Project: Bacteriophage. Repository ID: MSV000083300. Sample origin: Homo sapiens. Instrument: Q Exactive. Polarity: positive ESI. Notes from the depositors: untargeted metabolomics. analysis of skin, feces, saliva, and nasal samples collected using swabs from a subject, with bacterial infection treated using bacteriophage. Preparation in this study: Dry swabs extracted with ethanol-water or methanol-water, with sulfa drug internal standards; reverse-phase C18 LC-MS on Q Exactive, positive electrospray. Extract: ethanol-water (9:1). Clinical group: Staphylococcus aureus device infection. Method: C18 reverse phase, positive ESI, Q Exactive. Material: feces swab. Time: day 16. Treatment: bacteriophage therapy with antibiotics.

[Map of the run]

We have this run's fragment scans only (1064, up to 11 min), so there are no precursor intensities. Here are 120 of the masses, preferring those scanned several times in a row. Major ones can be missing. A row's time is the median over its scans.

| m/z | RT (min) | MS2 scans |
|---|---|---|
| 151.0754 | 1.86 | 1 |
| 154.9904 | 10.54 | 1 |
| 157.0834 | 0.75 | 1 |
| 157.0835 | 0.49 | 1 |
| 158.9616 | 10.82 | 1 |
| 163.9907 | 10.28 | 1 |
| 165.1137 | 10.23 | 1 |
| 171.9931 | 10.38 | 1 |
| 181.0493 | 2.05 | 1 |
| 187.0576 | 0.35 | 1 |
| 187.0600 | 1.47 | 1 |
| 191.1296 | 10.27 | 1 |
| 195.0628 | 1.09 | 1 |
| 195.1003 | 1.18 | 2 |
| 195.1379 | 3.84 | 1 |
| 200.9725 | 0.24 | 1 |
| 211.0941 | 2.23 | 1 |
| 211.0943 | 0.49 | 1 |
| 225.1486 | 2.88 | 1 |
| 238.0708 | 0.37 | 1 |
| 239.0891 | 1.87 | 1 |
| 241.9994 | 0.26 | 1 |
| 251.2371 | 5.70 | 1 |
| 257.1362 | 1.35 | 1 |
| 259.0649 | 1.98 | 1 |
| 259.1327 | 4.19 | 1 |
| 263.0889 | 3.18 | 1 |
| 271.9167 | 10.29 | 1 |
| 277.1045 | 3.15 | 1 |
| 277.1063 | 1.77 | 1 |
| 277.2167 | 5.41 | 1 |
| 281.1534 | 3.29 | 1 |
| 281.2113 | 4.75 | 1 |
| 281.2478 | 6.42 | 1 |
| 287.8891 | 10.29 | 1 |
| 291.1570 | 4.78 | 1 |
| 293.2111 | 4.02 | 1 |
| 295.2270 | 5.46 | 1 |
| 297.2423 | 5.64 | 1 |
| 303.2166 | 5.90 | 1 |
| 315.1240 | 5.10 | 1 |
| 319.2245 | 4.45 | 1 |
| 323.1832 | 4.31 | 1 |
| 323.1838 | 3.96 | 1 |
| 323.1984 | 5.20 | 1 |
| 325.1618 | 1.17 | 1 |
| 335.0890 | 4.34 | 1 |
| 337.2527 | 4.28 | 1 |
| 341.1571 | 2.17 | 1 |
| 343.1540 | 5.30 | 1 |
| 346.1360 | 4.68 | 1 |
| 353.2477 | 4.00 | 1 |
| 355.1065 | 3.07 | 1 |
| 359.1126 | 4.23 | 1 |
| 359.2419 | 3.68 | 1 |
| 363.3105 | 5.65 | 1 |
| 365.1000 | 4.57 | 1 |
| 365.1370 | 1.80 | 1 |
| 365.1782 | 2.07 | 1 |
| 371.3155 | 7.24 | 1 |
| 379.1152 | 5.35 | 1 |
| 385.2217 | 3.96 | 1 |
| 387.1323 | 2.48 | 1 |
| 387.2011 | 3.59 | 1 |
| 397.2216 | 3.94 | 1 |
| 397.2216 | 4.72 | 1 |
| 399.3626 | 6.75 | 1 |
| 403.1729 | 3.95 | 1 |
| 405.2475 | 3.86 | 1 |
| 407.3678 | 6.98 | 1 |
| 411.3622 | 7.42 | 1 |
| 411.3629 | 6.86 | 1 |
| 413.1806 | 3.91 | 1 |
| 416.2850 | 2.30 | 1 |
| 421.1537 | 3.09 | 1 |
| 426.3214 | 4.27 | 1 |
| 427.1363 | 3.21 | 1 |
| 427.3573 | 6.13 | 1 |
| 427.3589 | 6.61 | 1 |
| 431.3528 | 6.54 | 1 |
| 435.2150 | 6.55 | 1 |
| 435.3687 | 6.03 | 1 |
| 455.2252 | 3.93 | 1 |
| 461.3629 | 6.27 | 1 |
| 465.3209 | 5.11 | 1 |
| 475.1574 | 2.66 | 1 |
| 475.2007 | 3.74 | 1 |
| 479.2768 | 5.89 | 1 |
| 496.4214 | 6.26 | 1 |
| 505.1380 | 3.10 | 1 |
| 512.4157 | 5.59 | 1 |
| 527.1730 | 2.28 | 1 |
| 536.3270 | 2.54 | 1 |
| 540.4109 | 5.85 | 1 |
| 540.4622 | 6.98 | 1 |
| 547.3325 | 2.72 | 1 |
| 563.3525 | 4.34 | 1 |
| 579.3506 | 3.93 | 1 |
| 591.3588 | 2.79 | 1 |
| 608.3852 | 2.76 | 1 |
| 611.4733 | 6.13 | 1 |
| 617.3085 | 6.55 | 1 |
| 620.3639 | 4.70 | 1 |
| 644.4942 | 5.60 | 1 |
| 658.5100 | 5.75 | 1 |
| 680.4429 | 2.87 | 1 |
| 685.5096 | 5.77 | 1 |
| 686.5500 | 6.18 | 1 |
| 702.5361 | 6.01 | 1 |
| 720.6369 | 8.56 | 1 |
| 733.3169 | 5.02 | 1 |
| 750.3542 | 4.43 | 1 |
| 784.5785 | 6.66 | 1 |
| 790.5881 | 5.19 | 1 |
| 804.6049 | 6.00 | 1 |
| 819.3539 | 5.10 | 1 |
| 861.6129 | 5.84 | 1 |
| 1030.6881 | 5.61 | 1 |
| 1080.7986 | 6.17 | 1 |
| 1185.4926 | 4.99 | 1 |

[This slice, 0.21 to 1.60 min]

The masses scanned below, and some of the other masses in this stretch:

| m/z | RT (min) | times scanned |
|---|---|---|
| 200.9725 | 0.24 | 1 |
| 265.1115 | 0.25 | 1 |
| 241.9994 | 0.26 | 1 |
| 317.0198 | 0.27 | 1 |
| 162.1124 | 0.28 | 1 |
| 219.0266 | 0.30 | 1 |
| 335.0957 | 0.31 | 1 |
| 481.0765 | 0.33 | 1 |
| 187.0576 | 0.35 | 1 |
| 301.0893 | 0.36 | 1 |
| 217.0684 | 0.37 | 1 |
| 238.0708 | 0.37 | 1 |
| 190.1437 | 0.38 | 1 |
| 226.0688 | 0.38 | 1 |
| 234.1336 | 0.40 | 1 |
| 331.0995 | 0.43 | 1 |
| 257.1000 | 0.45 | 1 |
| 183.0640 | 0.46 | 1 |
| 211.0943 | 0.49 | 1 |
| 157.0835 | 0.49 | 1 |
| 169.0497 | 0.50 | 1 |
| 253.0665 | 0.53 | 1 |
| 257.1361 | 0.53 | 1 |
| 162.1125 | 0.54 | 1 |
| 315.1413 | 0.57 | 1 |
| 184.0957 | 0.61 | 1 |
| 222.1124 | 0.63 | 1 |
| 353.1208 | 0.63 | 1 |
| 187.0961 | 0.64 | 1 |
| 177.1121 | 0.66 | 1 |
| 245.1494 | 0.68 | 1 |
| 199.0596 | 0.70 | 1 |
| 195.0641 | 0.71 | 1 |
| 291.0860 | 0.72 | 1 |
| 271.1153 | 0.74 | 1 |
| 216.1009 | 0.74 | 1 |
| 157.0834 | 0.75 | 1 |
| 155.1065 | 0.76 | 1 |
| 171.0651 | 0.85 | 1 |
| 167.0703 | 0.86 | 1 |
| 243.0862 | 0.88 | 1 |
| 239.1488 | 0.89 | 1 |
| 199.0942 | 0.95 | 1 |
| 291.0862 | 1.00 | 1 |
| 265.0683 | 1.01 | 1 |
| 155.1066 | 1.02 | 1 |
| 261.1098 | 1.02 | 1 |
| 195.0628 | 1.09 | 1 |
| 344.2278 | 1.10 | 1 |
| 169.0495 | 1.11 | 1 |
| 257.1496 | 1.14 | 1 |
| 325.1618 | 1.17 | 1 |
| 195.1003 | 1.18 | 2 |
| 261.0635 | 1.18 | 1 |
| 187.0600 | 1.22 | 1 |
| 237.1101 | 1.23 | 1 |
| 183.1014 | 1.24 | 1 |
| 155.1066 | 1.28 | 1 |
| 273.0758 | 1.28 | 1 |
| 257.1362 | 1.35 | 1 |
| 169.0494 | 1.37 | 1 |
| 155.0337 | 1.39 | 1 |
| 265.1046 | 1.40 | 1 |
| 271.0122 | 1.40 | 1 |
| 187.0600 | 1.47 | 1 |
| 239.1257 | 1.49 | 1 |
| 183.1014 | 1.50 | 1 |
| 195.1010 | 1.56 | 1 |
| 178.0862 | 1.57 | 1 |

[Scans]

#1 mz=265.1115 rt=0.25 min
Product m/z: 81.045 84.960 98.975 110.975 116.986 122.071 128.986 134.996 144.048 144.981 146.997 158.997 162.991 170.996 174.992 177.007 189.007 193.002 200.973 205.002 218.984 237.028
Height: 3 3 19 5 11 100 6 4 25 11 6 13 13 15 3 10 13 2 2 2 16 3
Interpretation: Composition C12H17N4OS+; not identified further.
Peak assignments:
  144.048: C6H10NOS+
  122.071: C6H8N3+

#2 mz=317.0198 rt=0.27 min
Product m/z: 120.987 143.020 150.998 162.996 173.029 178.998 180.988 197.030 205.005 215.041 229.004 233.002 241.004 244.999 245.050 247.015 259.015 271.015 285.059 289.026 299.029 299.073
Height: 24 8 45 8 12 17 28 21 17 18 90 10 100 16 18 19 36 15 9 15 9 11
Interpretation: Likely inorganic or metal-containing ion. A better scan would help confirm this.

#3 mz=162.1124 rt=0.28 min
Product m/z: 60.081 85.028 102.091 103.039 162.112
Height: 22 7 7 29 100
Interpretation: Composition C7H16NO3+; not identified further.
Peak assignments:
  162.112: precursor
  103.039: C4H7O3+ (loss of C3H9N)
  102.091: C5H12NO+ (loss of C2H4O2)
  85.028: C4H5O2+
  60.081: C3H10N+

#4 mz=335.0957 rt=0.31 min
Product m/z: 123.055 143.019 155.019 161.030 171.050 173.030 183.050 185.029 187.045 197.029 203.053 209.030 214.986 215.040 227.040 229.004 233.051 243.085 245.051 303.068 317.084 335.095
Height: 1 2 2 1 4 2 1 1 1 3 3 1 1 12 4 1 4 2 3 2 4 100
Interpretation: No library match. Formula candidates: C11H20NaO10+, score 0.38. Losses from the precursor: H2O to 317.084, C5H8O4 to 203.053. Small ions: 123.055 C6H7N2O+.

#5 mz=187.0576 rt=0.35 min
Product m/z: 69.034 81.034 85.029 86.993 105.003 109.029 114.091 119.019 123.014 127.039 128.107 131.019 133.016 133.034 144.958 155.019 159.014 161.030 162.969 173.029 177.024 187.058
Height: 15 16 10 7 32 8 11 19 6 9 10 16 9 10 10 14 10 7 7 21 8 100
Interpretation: Ion formula probably C6H12NaO5+. The call may need more than this one scan.

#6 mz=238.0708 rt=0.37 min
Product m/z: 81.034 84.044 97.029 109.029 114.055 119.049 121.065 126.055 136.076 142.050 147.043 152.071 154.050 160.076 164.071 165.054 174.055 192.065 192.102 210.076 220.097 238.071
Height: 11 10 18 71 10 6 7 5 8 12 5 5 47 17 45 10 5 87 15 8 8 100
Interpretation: C11H12NO5+; most likely C11H11NO5 as [M+H]+. No structure assigned.
Possible structures for C11H11NO5 [M+H]+ (probability):
  O=C(CN1C(=O)CCC1C(=O)O)c1ccco1 0.38
  none of these 0.62
Peak assignments:
  238.071: precursor
  210.076: C10H12NO4+ (loss of CO)
  192.065: C10H10NO3+ (loss of CH2O2)
  174.055: C10H8NO2+ (loss of CH2O2 + H2O)
  165.054: C9H9O3+ (loss of C2H3NO2)
  164.071: C9H10NO2+ (loss of C2H2O3)
  160.076: C10H10NO+ (loss of CH2O4)
  154.050: C7H8NO3+ (loss of C4H4O2)
  152.071: C8H10NO2+ (loss of C3H2O3)
  147.043: C9H7O2+ (loss of C2H5NO3)
  142.050: C6H8NO3+ (loss of C5H4O2)
  136.076: C8H10NO+
  126.055: C6H8NO2+
  121.065: C8H9O+
  119.049: C8H7O+
  114.055: C5H8NO2+
  109.029: C6H5O2+
  97.029: C5H5O2+
  84.044: C4H6NO+
  81.034: C5H5O+

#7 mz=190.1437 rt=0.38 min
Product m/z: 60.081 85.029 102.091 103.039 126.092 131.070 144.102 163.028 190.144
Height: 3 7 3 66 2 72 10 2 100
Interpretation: [M]+ of C9H20NO3, probably [(2R)-4-ethoxy-2-hydroxy-4-oxobutyl]-trimethylazanium, CCOC(=O)CC(O)C[N+](C)(C)C.
Possible structures for C9H20NO3 [M]+ (probability):
  [(2R)-4-ethoxy-2-hydroxy-4-oxobutyl]-trimethylazanium, CCOC(=O)CC(O)C[N+](C)(C)C 0.71
  none of these 0.29
Peak assignments:
  190.144: precursor
  144.102: C7H14NO2+ (loss of C2H6O)
  131.070: C6H11O3+ (piece *CC(O)CC(=O)OCC)
  103.039: C4H7O3+ (loss of C5H13N)
  85.029: C4H5O2+ acylcarnitine marker

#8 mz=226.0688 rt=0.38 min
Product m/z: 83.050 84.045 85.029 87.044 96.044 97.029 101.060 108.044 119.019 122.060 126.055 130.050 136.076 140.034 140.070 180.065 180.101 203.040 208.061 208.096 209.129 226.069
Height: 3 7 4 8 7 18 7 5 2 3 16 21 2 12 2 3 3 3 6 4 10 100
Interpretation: Ion formula probably C8H13NNaO5+. A better scan would help confirm this.
Peak assignments:
  226.069: precursor
  140.070: C7H10NO2+ (loss of CH3NaO3)
  140.034: C6H6NO3+
  130.050: C5H8NO3+ (loss of C3H5NaO2)
  126.055: C6H8NO2+
  122.060: C7H8NO+
  108.044: C6H6NO+
  101.060: C5H9O2+
  97.029: C5H5O2+
  96.044: C5H6NO+
  87.044: C4H7O2+
  85.029: C4H5O2+
  84.045: C4H6NO+
  83.050: C5H7O+

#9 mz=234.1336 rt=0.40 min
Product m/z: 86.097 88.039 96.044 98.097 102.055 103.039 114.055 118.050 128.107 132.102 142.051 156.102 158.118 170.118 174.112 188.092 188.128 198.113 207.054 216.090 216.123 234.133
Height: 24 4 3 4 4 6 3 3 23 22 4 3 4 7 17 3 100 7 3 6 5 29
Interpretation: C10H20NO5+; most likely C10H19NO5 as [M+H]+. No structure assigned.
Possible structures for C10H19NO5 [M+H]+ (probability):
  CC(C)CC(NCC(O)CC(=O)O)C(=O)O (in silico) 0.16
  CC(C)CC(NCCC(O)C(=O)O)C(=O)O 0.11
  none of these 0.73
Peak assignments:
  234.133: precursor
  216.123: C10H18NO4+ (loss of H2O)
  198.113: C10H16NO3+ (loss of 2 H2O)
  188.128: C9H18NO3+ (loss of CH2O2)
  174.112: C8H16NO3+ (loss of C2H4O2)
  170.118: C9H16NO2+ (loss of CH2O2 + H2O)
  158.118: C8H16NO2+ (loss of C2H4O3)
  132.102: C6H14NO2+
  128.107: C7H14NO+
  103.039: C4H7O3+
  88.039: C3H6NO2+
  86.097: C5H12N+

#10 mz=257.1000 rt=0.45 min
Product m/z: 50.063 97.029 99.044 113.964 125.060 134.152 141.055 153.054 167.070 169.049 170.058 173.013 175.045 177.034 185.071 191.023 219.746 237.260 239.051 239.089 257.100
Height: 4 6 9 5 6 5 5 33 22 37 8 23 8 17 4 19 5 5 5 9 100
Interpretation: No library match. No formula scored well. Losses from the precursor: H2O to 239.089. Small ions: 169.049 C8H9O4+, 153.054 C8H9O3+, 99.044 C5H7O2+.

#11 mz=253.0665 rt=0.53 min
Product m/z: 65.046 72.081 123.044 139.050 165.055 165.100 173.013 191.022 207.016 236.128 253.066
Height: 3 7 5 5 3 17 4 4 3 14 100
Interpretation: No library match. No formula scored well. Small ions: 123.044 C7H7O2+, 72.081 C4H10N+.

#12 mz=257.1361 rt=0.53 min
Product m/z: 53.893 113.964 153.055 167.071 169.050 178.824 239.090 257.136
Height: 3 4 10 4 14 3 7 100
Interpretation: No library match. No formula scored well.

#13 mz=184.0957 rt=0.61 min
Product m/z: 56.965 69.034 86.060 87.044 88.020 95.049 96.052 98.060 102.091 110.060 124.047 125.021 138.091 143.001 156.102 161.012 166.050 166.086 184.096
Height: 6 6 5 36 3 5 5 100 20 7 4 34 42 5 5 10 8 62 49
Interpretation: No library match. No formula scored well. Losses from the precursor: H2O to 166.086, CH2O2 to 138.091. Small ions: 138.091 C8H12NO+, 110.060 C6H8NO+, 102.091 C5H12NO+, 98.060 C5H8NO+, 87.044 C4H7O2+, 86.060 C4H8NO+, 69.034 C4H5O+.

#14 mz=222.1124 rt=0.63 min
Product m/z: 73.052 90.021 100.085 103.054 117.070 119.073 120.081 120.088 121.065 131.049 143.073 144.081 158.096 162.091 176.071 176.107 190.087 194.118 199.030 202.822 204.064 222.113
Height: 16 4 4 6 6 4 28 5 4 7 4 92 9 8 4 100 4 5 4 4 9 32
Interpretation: Composition C12H16NO3+; not identified further.
Possible structures for C12H17NO4 [M+H-H2O]+ (probability):
  CC(NC(Cc1ccccc1)C(=O)O)C(O)O 0.18
  none of these 0.82
Peak assignments:
  222.113: precursor
  194.118: C11H16NO2+ (loss of CO)
  176.107: C11H14NO+ (loss of CH2O2)
  162.091: C10H12NO+ (loss of C2H4O2)
  158.096: C11H12N+ (loss of CH2O2 + H2O)
  144.081: C10H10N+ (loss of C2H6O3)
  131.049: C9H7O+ (loss of C3H9NO2)
  121.065: C8H9O+
  120.081: C8H10N+
  117.070: C9H9+
  103.054: C8H7+

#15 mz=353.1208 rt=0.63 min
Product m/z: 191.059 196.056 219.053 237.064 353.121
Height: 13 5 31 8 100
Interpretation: Ion formula probably C13H25N2O5S2+. A better scan would help confirm this.

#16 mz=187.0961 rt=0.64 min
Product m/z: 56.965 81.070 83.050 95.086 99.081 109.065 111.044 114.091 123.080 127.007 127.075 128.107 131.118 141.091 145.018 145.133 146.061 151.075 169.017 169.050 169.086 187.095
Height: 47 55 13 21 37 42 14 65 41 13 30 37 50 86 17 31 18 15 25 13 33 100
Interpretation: C9H15O4+; most likely C9H14O4 as [M+H]+. No structure assigned.
Peak assignments:
  187.095: precursor
  169.086: C9H13O3+ (loss of H2O)
  151.075: C9H11O2+ (loss of 2 H2O)
  141.091: C8H13O2+ (loss of CH2O2)
  127.075: C7H11O2+ (loss of C2H4O2)
  123.080: C8H11O+ (loss of CH2O2 + H2O)
  111.044: C6H7O2+ (loss of C3H8O2)
  109.065: C7H9O+ (loss of C2H6O3)
  99.081: C6H11O+ (loss of C3H4O3)
  95.086: C7H11+ (loss of C2H4O4)
  83.050: C5H7O+
  81.070: C6H9+

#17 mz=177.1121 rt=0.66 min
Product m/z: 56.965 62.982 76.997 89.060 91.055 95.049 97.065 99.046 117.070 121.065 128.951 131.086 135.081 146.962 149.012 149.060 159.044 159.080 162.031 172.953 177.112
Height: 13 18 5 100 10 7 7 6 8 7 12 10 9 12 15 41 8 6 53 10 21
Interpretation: Composition C8H17O4+; not identified further.

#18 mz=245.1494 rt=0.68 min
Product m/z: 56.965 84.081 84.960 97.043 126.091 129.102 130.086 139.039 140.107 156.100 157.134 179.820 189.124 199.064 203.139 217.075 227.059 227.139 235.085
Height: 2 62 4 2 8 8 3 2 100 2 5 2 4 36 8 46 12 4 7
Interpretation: C11H21N2O4+; most likely C11H20N2O4 as [M+H]+. No structure assigned.
Possible structures for C11H20N2O4 [M+H]+ (probability):
  2-acetamido-6-(propanoylamino)hexanoic acid, CCC(=O)NCCCCC(NC(C)=O)C(=O)O (in silico) 0.22
  none of these 0.78
Peak assignments:
  227.139: C11H19N2O3+ (loss of H2O)
  203.139: C9H19N2O3+ (loss of C2H2O)
  157.134: C8H17N2O+ (loss of C3H4O3)
  140.107: C8H14NO+
  129.102: C6H13N2O+
  126.091: C7H12NO+
  84.081: C5H10N+

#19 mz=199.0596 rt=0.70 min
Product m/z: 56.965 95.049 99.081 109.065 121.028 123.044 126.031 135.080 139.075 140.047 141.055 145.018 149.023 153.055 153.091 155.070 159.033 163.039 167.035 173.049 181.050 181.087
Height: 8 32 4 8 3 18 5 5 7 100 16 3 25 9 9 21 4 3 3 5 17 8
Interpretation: C9H11O5+; most likely C9H10O5 as [M+H]+. No structure assigned.
Possible structures for C9H10O5 [M+H]+ (probability):
  Syringic acid, COc1cc(C(=O)O)cc(OC)c1O 0.12
  3-Hydroxy-4,5-dimethoxybenzoic acid, COc1cc(C(=O)O)cc(O)c1OC 0.09
  none of these 0.79
Peak assignments:
  181.050: C9H9O4+ (loss of H2O)
  155.070: C8H11O3+ (loss of CO2)
  153.055: C8H9O3+ (loss of CH2O2)
  149.023: C8H5O3+
  141.055: C7H9O3+ (loss of C2H2O2)
  140.047: C7H8O3+•
  123.044: C7H7O2+ (loss of C2H4O3)
  109.065: C7H9O+ (loss of C2H2O4)
  95.049: C6H7O+

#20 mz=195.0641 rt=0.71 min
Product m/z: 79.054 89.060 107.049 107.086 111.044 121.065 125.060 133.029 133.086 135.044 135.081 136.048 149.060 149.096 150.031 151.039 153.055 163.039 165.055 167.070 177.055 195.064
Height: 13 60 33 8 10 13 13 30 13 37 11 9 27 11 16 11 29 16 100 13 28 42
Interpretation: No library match. No formula scored well. Losses from the precursor: CO to 167.070, CH2O to 165.055, C2H4O2 to 135.044, C2H2O3 to 121.065. Small ions: 153.055 C8H9O3+, 135.081 C9H11O+, 133.086 C6H13O3+, 125.060 C7H9O2+, 121.065 C8H9O+, 111.044 C6H7O2+, 107.086 C8H11+, 107.049 C7H7O+, 89.060 C4H9O2+, 79.054 C6H7+. Often a marker: 89.060 (polyethylene glycol unit); isomers are possible.

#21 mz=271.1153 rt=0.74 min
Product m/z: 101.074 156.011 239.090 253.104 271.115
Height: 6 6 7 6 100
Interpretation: Ion formula probably C11H20NaO6+.
Peak assignments:
  271.115: precursor
  253.104: C11H18NaO5+ (loss of H2O)
  239.090: C10H16NaO5+ (loss of CH4O)

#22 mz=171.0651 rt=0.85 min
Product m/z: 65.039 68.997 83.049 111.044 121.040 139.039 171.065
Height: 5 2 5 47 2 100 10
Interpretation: C8H11O4+; most likely C8H10O4 as [M+H]+. No structure assigned.
Peak assignments:
  171.065: precursor
  139.039: C7H7O3+ (loss of CH4O)
  111.044: C6H7O2+ (loss of C2H4O2)
  83.049: C5H7O+ (loss of C3H4O3)
  65.039: C5H5+

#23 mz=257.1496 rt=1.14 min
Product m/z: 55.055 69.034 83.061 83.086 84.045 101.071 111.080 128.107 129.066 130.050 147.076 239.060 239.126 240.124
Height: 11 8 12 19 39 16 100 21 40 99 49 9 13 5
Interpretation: C12H21N2O4+; most likely C12H20N2O4 as [M+H]+. No structure assigned.
Possible structures for C12H20N2O4 [M+H]+ (probability):
  N(2)-[(2E)-3-methylhex-2-enoyl]-glutamine, CCCC(C)=CC(=O)NC(CCC(N)=O)C(=O)O 0.17
  5-amino-2-(hept-2-enoylamino)-5-oxopentanoic acid, CCCCC=CC(=O)NC(CCC(N)=O)C(=O)O (in silico) 0.06
  none of these 0.77
Peak assignments:
  147.076: C5H11N2O3+
  130.050: C5H8NO3+
  129.066: C5H9N2O2+
  128.107: C7H14NO+
  111.080: C7H11O+
  101.071: C4H9N2O+
  84.045: C4H6NO+
  83.086: C6H11+
  83.061: C4H7N2+
  69.034: C4H5O+
  55.055: C4H7+

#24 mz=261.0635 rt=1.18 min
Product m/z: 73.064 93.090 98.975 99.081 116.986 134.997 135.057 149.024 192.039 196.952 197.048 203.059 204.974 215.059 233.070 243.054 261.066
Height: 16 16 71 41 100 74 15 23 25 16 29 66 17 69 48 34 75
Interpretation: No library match. No formula scored well. Losses from the precursor: H2O to 243.054, CO to 233.070, CH2O2 to 215.059, CH2O2 + H2O to 197.048. Small ions: 99.081 C6H11O+.

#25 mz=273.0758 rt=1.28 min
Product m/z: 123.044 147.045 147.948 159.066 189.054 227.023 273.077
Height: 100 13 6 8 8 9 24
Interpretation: Composition C15H13O5+; not identified further.
Peak assignments:
  273.077: precursor
  189.054: C11H9O3+ (loss of C4H4O2)
  147.045: C9H7O2+
  123.044: C7H7O2+

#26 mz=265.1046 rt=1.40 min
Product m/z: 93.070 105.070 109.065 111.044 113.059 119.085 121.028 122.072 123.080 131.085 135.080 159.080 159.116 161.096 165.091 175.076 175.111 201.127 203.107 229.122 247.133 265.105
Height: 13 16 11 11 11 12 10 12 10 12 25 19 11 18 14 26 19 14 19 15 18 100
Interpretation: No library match. No formula scored well. Small ions: 165.091 C10H13O2+, 135.080 C9H11O+, 122.072 C6H8N3+, 119.085 C9H11+, 111.044 C6H7O2+, 109.065 C7H9O+, 105.070 C8H9+, 93.070 C7H9+.

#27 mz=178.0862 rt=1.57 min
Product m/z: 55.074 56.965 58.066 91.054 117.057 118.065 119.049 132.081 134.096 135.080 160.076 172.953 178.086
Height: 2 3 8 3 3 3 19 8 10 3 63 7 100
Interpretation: Composition C10H12NO2+; not identified further.
Peak assignments:
  178.086: precursor
  160.076: C10H10NO+ (loss of H2O)
  135.080: C9H11O+ (loss of HNCO)
  134.096: C9H12N+ (loss of CO2)
  132.081: C9H10N+ (loss of CH2O2)
  119.049: C8H7O+ (loss of C2H5NO)
  118.065: C8H8N+ (loss of C2H4O2)
  91.054: C7H7+ (loss of C3H5NO2)
  58.066: C3H8N+

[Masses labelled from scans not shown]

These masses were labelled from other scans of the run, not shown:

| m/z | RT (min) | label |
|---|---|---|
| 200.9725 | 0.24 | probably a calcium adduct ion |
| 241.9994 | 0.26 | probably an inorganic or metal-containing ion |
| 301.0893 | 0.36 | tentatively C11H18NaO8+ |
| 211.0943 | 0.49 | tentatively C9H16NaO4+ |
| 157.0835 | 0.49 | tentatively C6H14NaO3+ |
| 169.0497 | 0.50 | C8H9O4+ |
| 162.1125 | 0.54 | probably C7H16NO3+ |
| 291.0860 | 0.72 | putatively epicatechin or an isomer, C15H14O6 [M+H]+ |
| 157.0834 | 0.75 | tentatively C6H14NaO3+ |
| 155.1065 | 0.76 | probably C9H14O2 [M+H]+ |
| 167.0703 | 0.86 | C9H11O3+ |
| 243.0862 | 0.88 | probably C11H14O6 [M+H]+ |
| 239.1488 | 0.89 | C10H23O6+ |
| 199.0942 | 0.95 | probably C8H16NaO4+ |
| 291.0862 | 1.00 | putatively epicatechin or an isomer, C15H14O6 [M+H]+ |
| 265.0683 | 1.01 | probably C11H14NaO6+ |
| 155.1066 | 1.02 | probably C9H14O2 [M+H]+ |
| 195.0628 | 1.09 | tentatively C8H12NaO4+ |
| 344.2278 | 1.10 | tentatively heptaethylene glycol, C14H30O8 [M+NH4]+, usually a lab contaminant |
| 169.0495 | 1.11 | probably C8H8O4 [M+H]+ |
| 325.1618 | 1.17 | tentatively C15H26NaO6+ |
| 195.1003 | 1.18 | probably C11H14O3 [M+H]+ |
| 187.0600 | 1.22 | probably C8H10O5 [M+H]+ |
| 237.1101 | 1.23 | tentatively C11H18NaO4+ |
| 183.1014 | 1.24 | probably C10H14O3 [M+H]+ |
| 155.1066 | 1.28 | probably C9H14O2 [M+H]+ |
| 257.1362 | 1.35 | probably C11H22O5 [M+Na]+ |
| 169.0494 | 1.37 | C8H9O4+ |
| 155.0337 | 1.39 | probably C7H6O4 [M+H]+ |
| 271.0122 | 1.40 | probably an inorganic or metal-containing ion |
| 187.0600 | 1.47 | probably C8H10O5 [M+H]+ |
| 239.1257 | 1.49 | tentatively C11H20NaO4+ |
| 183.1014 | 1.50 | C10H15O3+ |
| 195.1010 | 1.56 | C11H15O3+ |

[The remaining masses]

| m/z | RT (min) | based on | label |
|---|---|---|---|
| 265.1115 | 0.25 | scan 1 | C12H17N4OS+ |
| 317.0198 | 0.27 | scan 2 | probably an inorganic or metal-containing ion |
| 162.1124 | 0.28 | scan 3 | C7H16NO3+ |
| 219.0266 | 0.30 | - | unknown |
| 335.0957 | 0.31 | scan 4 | unknown |
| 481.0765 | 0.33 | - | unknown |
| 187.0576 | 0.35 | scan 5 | tentatively C6H12NaO5+ |
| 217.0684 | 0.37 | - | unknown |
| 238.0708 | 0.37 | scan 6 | probably C11H11NO5 [M+H]+ |
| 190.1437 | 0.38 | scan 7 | likely [(2R)-4-ethoxy-2-hydroxy-4-oxobutyl]-trimethylazanium, C9H20NO3 [M]+ |
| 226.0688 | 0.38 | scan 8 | tentatively C8H13NNaO5+ |
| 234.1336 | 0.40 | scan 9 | probably C10H19NO5 [M+H]+ |
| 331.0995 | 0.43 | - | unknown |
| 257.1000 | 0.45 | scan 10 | unknown |
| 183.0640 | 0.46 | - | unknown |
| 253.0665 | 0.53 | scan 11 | unknown |
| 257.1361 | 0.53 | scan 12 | unknown |
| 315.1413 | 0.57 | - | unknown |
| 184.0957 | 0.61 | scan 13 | unknown |
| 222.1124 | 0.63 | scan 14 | C12H16NO3+ |
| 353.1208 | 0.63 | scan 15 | tentatively C13H25N2O5S2+ |
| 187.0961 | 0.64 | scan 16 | probably C9H14O4 [M+H]+ |
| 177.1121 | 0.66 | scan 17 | probably C8H17O4+ |
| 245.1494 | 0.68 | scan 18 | probably C11H20N2O4 [M+H]+ |
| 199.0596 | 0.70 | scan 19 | probably C9H10O5 [M+H]+ |
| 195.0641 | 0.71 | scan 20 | unknown |
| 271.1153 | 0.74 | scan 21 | tentatively C11H20NaO6+ |
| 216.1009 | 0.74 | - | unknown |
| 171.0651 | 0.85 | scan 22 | probably C8H10O4 [M+H]+ |
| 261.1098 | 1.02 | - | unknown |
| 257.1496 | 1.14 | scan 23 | probably C12H20N2O4 [M+H]+ |
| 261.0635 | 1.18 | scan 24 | unknown |
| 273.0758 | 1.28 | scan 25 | C15H13O5+ |
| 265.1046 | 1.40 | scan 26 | unknown |
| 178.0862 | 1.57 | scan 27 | C10H12NO2+ |